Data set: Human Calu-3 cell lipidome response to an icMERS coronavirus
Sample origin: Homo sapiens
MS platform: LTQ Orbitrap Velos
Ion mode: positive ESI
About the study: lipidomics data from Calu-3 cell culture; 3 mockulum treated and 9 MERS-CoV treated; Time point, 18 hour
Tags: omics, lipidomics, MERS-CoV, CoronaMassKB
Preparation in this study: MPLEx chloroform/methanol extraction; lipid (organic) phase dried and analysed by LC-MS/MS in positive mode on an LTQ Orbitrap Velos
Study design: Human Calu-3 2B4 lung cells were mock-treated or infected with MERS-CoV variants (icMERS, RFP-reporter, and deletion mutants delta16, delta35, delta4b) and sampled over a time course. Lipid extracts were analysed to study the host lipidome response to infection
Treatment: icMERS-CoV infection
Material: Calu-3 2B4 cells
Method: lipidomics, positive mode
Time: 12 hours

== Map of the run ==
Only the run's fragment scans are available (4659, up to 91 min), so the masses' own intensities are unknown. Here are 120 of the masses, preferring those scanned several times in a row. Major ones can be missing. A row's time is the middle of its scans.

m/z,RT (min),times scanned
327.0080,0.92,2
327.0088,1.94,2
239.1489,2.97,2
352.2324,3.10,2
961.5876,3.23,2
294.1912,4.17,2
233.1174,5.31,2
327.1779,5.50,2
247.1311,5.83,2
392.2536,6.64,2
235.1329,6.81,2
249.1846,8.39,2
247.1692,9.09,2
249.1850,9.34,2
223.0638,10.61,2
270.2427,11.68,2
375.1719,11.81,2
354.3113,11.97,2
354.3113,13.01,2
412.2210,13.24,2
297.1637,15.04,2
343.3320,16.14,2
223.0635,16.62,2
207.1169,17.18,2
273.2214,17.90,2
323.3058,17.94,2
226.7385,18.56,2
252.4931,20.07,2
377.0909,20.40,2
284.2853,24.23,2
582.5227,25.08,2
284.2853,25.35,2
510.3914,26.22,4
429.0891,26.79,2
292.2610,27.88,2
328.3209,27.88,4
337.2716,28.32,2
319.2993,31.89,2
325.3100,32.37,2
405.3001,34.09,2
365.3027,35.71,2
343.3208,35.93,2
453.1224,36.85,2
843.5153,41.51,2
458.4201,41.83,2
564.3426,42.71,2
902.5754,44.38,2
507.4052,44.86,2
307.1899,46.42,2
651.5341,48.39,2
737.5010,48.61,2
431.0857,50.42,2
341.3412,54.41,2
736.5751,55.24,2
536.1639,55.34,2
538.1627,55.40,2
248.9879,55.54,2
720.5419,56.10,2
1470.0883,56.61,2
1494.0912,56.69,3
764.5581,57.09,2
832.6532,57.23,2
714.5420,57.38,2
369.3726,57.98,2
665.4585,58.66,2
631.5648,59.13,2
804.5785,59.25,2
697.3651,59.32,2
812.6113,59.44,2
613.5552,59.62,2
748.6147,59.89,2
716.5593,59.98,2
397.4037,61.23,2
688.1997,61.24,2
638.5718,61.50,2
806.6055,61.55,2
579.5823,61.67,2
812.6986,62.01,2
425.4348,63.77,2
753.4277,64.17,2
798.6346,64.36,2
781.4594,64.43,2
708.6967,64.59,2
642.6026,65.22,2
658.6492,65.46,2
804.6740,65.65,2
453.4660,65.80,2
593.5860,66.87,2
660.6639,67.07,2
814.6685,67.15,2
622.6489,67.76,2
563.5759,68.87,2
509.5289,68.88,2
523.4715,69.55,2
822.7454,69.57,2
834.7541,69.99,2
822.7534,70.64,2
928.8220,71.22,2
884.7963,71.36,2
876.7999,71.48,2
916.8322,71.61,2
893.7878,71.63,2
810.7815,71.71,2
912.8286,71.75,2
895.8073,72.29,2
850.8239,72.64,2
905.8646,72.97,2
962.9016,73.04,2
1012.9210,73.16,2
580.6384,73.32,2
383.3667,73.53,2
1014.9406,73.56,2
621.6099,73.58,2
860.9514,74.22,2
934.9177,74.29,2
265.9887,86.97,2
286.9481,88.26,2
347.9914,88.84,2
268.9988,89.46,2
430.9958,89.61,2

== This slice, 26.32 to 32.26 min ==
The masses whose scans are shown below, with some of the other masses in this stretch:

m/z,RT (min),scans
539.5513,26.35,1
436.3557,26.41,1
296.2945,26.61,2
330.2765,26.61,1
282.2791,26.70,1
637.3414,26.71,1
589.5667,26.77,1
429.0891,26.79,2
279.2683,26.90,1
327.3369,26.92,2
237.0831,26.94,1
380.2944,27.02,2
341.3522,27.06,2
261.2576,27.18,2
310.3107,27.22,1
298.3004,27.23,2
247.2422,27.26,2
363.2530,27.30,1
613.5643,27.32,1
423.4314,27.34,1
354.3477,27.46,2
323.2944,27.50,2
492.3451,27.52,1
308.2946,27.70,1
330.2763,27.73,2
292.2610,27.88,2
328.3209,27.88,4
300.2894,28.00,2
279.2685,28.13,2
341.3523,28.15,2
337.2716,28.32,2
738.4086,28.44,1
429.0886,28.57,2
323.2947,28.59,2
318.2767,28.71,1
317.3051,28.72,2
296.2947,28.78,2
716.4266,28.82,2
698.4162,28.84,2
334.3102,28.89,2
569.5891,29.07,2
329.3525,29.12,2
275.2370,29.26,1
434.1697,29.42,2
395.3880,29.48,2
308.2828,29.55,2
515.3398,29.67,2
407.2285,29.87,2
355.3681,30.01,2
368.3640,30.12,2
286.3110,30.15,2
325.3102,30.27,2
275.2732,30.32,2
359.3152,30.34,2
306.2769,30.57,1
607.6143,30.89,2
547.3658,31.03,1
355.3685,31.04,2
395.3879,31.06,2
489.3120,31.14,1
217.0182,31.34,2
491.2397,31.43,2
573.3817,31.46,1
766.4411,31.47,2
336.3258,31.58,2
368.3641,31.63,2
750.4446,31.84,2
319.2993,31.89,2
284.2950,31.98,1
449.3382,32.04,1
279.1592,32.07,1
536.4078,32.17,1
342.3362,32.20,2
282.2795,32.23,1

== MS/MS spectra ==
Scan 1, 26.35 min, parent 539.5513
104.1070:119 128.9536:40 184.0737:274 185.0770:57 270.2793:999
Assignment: Tentative composition C34H71N2O2+. Confidence 0.73.
Peak assignments:
104.1070 C5H14NO+
270.2793 C17H36NO+

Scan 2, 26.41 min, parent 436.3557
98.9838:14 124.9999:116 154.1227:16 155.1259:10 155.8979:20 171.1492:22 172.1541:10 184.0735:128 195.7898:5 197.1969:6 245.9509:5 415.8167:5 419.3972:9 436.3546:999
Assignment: C23H51NO4P+; most likely C23H50NO4P as [M+H]+. No structure assigned. Confidence 0.79.
Peak assignments:
98.9838 H4O4P+
124.9999 C2H6O4P+
154.1227 C9H16NO+
184.0735 C5H15NO4P+
436.3546 precursor
Candidates, with the chance of each:
48% 2-[hydroxy(octadecoxy)phosphoryl]oxyethyl-trimethylazanium, CCCCCCCCCCCCCCCCCCOP(=O)([O-])OCC[N+](C)(C)C as [M+H]+
5% CCCCCCCCCCCCCCCCC(C)OP(=O)(O)OCC[N+](C)(C)C as [M+H]+
47% other

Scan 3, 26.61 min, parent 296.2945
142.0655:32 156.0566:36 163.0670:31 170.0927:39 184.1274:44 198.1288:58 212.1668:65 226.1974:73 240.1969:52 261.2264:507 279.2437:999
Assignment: The ion is C19H38NO+. A better scan would help confirm this. Much of the strong signal is not assigned to this ion.

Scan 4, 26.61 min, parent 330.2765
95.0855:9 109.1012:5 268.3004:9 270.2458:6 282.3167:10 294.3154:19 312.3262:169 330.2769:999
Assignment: The ion is C20H37NNaO+. This ion alone may not settle the call.

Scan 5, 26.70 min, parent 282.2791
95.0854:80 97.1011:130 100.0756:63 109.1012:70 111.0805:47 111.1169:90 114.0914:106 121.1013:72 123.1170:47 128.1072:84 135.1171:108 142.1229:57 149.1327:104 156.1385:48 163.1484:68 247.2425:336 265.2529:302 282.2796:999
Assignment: A weak lead: FA 18:1 amide, C18H35NO, [M+H]+. Confidence 0.61.
Peak assignments:
95.0854 C7H11+ (C11H25NO lost)
97.1011 C7H13+ (C11H23NO lost)
100.0756 C5H10NO+ (C13H26 lost)
109.1012 C8H13+ (C10H23NO lost)
111.0805 C7H11O+ (C11H25N lost)
111.1169 C8H15+ (C10H21NO lost)
114.0914 C6H12NO+ (C12H24 lost)
121.1013 C9H13+
123.1170 C9H15+ (C9H21NO lost)
128.1072 C7H14NO+ (C11H22 lost)
135.1171 C10H15+
142.1229 C8H16NO+ (C10H20 lost)
149.1327 C11H17+
156.1385 C9H18NO+ (C9H18 lost)
247.2425 C18H31+ (H2O + NH3 lost)
265.2529 C18H33O+ (NH3 lost)
282.2796 precursor

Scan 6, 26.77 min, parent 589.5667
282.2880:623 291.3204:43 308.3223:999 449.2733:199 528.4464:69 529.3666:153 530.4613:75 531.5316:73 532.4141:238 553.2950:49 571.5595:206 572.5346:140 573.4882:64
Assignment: Tentative composition C38H73N2O2+. Much of the strong signal is not assigned to this ion.

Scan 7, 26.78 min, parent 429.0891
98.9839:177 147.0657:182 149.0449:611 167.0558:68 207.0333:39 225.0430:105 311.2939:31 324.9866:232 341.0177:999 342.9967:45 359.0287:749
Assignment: Likely siloxane background ion. Confidence 0.95.

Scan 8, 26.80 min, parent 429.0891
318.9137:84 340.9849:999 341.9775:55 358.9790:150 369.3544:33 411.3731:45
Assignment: Likely siloxane background ion. A better scan would help confirm this. Confidence 0.93.

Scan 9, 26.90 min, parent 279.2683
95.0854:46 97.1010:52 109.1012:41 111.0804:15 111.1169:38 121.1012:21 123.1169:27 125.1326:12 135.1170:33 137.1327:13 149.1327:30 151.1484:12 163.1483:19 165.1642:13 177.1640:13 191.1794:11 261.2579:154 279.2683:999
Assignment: A weak lead: FA 19:1, C19H36O2, [M+H-H2O]+. Confidence 0.52.
Peak assignments:
95.0854 C7H11+ (C12H24O lost)
97.1010 C7H13+ (C12H22O lost)
109.1012 C8H13+ (C11H22O lost)
111.0804 C7H11O+ (C12H24 lost)
111.1169 C8H15+ (C11H20O lost)
121.1012 C9H13+ (C10H22O lost)
123.1169 C9H15+ (C10H20O lost)
125.1326 C9H17+ (C10H18O lost)
135.1170 C10H15+ (C9H20O lost)
137.1327 C10H17+ (C9H18O lost)
149.1327 C11H17+ (C8H18O lost)
151.1484 C11H19+ (C8H16O lost)
163.1483 C12H19+ (C7H16O lost)
165.1642 C12H21+ (C7H14O lost)
177.1640 C13H21+ (C6H14O lost)
191.1794 C14H23+ (C5H12O lost)
261.2579 C19H33+ (H2O lost)
279.2683 precursor

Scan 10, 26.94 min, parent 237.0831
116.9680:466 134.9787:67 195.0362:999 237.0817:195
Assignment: Likely inorganic or metal-containing ion. Confidence 0.93.

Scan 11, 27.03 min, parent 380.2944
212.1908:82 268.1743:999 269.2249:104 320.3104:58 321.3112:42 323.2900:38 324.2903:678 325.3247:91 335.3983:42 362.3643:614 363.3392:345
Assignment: The ion is C26H38NO+. A better scan would help confirm this.

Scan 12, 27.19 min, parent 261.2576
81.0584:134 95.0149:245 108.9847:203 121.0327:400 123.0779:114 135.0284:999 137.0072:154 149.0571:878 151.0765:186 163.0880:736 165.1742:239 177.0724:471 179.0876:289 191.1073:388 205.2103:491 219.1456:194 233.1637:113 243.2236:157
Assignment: Tentative composition C19H33+. A better scan would help confirm this. Much of the strong signal is not assigned to this ion.

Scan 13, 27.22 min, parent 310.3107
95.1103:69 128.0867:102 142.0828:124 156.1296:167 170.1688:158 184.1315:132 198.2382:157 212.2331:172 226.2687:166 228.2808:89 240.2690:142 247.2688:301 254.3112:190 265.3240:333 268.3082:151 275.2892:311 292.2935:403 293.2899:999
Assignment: Tentative composition C20H40NO+. A better scan would help confirm this.

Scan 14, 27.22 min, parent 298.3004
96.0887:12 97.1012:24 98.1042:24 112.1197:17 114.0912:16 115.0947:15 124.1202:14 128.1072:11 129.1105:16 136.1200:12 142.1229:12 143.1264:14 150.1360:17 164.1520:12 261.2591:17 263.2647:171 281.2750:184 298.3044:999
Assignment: Precursor loses NH3 to 281.2750, H2O + NH3 to 263.2647. Low-mass fragments fit 97.1012 C7H13+. Formula: undetermined. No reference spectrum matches.

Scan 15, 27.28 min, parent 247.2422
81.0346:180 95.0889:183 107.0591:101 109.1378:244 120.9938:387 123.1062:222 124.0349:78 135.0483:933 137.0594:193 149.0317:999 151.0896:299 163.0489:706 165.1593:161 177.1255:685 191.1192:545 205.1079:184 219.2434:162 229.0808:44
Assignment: The ion is C18H31+. A better scan would help confirm this. Much of the strong signal is not assigned to this ion.

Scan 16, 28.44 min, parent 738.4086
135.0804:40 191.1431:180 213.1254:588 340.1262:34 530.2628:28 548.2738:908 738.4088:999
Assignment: Ranked ion formulas (unconfirmed): C42H57N3NaO7+ 0.13. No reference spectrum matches.

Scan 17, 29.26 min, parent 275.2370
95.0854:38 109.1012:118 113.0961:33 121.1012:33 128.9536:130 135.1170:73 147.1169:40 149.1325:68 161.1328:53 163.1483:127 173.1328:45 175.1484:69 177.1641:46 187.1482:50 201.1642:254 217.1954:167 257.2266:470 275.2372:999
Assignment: The ion is C19H31O+. Confidence 1.00.
Peak assignments:
95.0854 C7H11+ (C12H20O lost)
109.1012 C8H13+ (C11H18O lost)
113.0961 C7H13O+ (C12H18 lost)
121.1012 C9H13+ (C10H18O lost)
135.1170 C10H15+ (C9H16O lost)
147.1169 C11H15+ (C8H16O lost)
149.1325 C11H17+ (C8H14O lost)
161.1328 C12H17+ (C7H14O lost)
163.1483 C12H19+ (C7H12O lost)
173.1328 C13H17+ (C6H14O lost)
175.1484 C13H19+ (C6H12O lost)
177.1641 C13H21+ (C6H10O lost)
187.1482 C14H19+ (C5H12O lost)
201.1642 C15H21+ (C4H10O lost)
217.1954 C16H25+ (C3H6O lost)
257.2266 C19H29+ (H2O lost)
275.2372 precursor

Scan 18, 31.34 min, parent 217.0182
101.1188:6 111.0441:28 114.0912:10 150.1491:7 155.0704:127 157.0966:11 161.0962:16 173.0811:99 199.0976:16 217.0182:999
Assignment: Low-mass fragments fit 111.0441 C6H7O2+. Formula: undetermined. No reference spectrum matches.

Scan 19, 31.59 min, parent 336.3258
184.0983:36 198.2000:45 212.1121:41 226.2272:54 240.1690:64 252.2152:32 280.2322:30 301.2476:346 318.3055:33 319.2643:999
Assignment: The ion is C22H42NO+. A better scan would help confirm this. Much of the strong signal is not assigned to this ion.

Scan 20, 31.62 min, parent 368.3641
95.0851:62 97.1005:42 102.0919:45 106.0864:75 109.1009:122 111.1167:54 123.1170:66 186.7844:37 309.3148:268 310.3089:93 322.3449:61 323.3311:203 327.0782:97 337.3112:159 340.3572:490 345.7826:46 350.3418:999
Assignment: Low-mass fragments fit 123.1170 C9H15+, 111.1167 C8H15+, 109.1009 C8H13+, 106.0864 C4H12NO2+, 95.0851 C7H11+. Formula: undetermined. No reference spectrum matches.

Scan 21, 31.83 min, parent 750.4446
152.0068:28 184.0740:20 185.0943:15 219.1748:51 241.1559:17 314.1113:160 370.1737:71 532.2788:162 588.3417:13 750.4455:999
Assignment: C44H61N3NaO6+; most likely C44H61N3O6 as [M+Na]+. No structure assigned. Confidence 0.86.
Peak assignments:
152.0068 C3H3N3NaO3+
185.0943 C11H14NaO+
219.1748 C15H23O+
314.1113 C14H17N3NaO4+
370.1737 C18H25N3NaO4+
750.4455 precursor
Candidates for C44H61N3O6 [M+Na]+, with the chance of each:
24% CC(C)(C)c1cc(Cn2c(=O)n(Cc3cc(C(C)(C)C)c(O)c(C(C)(C)C)c3)c(=O)n(Cc3cc(C(C)(C)C)c(O)c(C(C)(C)C)c3)c2=O)ccc1O
3% CCCCc1cc(O)ccc1Cn1c(=O)n(Cc2cc(CCCC)c(O)c(CCCC)c2)c(=O)n(Cc2cc(CCCC)c(O)c(CCCC)c2)c1=O
73% other

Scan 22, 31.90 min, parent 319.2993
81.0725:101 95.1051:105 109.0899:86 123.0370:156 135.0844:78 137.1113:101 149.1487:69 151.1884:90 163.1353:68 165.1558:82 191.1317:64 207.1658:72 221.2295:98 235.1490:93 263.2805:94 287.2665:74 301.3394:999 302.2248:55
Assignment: The ion is C22H39O+. A better scan would help confirm this. Much of the strong signal is not assigned to this ion.

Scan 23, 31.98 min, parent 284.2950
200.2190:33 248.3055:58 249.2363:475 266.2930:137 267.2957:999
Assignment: Tentative composition C18H38NO+.

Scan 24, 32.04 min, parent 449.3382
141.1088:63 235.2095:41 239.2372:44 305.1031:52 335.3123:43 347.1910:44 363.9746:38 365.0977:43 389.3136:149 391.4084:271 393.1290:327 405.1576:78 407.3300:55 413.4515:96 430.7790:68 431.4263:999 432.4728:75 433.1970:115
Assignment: Tentative composition C26H45N2O4+. A better scan would help confirm this. Much of the strong signal is not assigned to this ion.

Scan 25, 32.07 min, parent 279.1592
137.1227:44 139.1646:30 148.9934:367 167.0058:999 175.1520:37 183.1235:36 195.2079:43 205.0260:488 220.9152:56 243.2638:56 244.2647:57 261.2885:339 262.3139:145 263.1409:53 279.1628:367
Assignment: The ion is C16H23O4+. A better scan would help confirm this. Much of the strong signal is not assigned to this ion.

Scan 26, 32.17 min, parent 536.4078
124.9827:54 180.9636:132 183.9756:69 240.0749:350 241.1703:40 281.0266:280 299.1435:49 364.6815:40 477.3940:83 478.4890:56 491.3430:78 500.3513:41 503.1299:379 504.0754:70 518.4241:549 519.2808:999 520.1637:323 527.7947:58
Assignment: The ion is C28H59NO6P+. A better scan would help confirm this.

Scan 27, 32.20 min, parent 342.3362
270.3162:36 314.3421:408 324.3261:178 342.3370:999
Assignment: C21H44NO2+; most likely C21H43NO2 as [M+H]+. No structure assigned. Confidence 0.88.
Peak assignments:
270.3162 C18H40N+ (C3H4O2 lost)
314.3421 C20H44NO+ (CO lost)
324.3261 C21H42NO+ (H2O lost)
342.3370 precursor

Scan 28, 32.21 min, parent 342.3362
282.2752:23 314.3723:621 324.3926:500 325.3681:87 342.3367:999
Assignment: The ion is C21H44NO2+. A better scan would help confirm this. Much of the strong signal is not assigned to this ion.

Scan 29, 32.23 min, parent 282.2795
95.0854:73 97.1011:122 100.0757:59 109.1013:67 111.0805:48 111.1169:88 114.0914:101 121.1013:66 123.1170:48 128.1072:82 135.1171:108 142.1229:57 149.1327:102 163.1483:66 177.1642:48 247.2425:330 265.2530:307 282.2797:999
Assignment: A weak lead: FA 18:1 amide, C18H35NO, [M+H]+. Confidence 0.61.
Peak assignments:
95.0854 C7H11+ (C11H25NO lost)
97.1011 C7H13+ (C11H23NO lost)
100.0757 C5H10NO+ (C13H26 lost)
109.1013 C8H13+ (C10H23NO lost)
111.0805 C7H11O+ (C11H25N lost)
111.1169 C8H15+ (C10H21NO lost)
114.0914 C6H12NO+ (C12H24 lost)
121.1013 C9H13+
123.1170 C9H15+ (C9H21NO lost)
128.1072 C7H14NO+ (C11H22 lost)
135.1171 C10H15+
142.1229 C8H16NO+ (C10H20 lost)
149.1327 C11H17+
247.2425 C18H31+ (H2O + NH3 lost)
265.2530 C18H33O+ (NH3 lost)
282.2797 precursor

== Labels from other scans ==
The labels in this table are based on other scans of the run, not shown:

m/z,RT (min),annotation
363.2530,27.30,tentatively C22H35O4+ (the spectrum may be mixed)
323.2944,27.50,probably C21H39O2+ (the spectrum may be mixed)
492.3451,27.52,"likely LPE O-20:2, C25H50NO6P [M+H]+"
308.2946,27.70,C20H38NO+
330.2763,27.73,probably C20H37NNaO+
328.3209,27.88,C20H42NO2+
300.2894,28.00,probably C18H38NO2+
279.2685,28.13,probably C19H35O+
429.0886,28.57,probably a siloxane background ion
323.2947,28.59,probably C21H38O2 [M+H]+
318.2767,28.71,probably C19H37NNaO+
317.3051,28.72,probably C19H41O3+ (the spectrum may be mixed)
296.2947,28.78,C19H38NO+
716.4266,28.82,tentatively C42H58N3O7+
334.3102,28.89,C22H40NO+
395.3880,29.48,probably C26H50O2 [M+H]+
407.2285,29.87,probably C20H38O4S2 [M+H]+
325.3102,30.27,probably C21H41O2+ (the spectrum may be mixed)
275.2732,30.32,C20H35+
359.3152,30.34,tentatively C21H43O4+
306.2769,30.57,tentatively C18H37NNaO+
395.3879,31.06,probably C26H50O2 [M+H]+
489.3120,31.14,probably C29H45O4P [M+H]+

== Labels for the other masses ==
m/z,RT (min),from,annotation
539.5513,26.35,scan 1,tentatively C34H71N2O2+
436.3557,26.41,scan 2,probably C23H50NO4P [M+H]+
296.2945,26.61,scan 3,probably C19H38NO+ (the spectrum may be mixed)
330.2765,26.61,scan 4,probably C20H37NNaO+
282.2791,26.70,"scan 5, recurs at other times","tentatively FA 18:1 amide, C18H35NO [M+H]+, usually a lab contaminant (perhaps background, or a peak's tail)"
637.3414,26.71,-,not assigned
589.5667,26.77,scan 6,tentatively C38H73N2O2+ (the spectrum may be mixed)
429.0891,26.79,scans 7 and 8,probably a siloxane background ion
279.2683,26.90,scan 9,"tentatively FA 19:1, C19H36O2 [M+H-H2O]+"
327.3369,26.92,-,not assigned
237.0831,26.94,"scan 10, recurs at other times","probably an inorganic or metal-containing ion (perhaps background, or a peak's tail)"
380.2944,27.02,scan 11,probably C26H38NO+
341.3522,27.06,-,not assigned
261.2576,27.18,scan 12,tentatively C19H33+ (the spectrum may be mixed)
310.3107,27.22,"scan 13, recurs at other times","tentatively C20H40NO+ (perhaps background, or a peak's tail)"
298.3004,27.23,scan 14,not assigned
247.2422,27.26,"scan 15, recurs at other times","probably C18H31+ (the spectrum may be mixed) (perhaps background, or a peak's tail)"
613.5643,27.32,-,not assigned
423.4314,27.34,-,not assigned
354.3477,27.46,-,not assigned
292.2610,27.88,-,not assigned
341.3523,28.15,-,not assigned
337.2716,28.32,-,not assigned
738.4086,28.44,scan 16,not assigned
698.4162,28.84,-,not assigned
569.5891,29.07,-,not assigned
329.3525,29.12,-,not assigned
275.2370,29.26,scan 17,C19H31O+
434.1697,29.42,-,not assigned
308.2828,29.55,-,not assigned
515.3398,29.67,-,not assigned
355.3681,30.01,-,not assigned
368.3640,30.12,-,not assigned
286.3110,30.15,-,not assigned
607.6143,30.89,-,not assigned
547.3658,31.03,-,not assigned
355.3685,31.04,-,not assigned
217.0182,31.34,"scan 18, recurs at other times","not assigned (perhaps background, or a peak's tail)"
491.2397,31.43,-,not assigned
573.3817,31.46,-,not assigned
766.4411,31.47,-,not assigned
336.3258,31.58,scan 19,probably C22H42NO+ (the spectrum may be mixed)
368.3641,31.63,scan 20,not assigned
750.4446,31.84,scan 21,probably C44H61N3O6 [M+Na]+
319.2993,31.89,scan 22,probably C22H39O+ (the spectrum may be mixed)
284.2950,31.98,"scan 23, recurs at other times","tentatively C18H38NO+ (perhaps background, or a peak's tail)"
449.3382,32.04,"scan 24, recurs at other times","tentatively C26H45N2O4+ (the spectrum may be mixed) (perhaps background, or a peak's tail)"
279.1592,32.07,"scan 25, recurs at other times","probably C16H23O4+ (the spectrum may be mixed) (perhaps background, or a peak's tail)"
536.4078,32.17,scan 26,probably C28H59NO6P+
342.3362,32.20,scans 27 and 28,probably C21H43NO2 [M+H]+
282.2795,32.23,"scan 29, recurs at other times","tentatively FA 18:1 amide, C18H35NO [M+H]+, usually a lab contaminant (perhaps background, or a peak's tail)"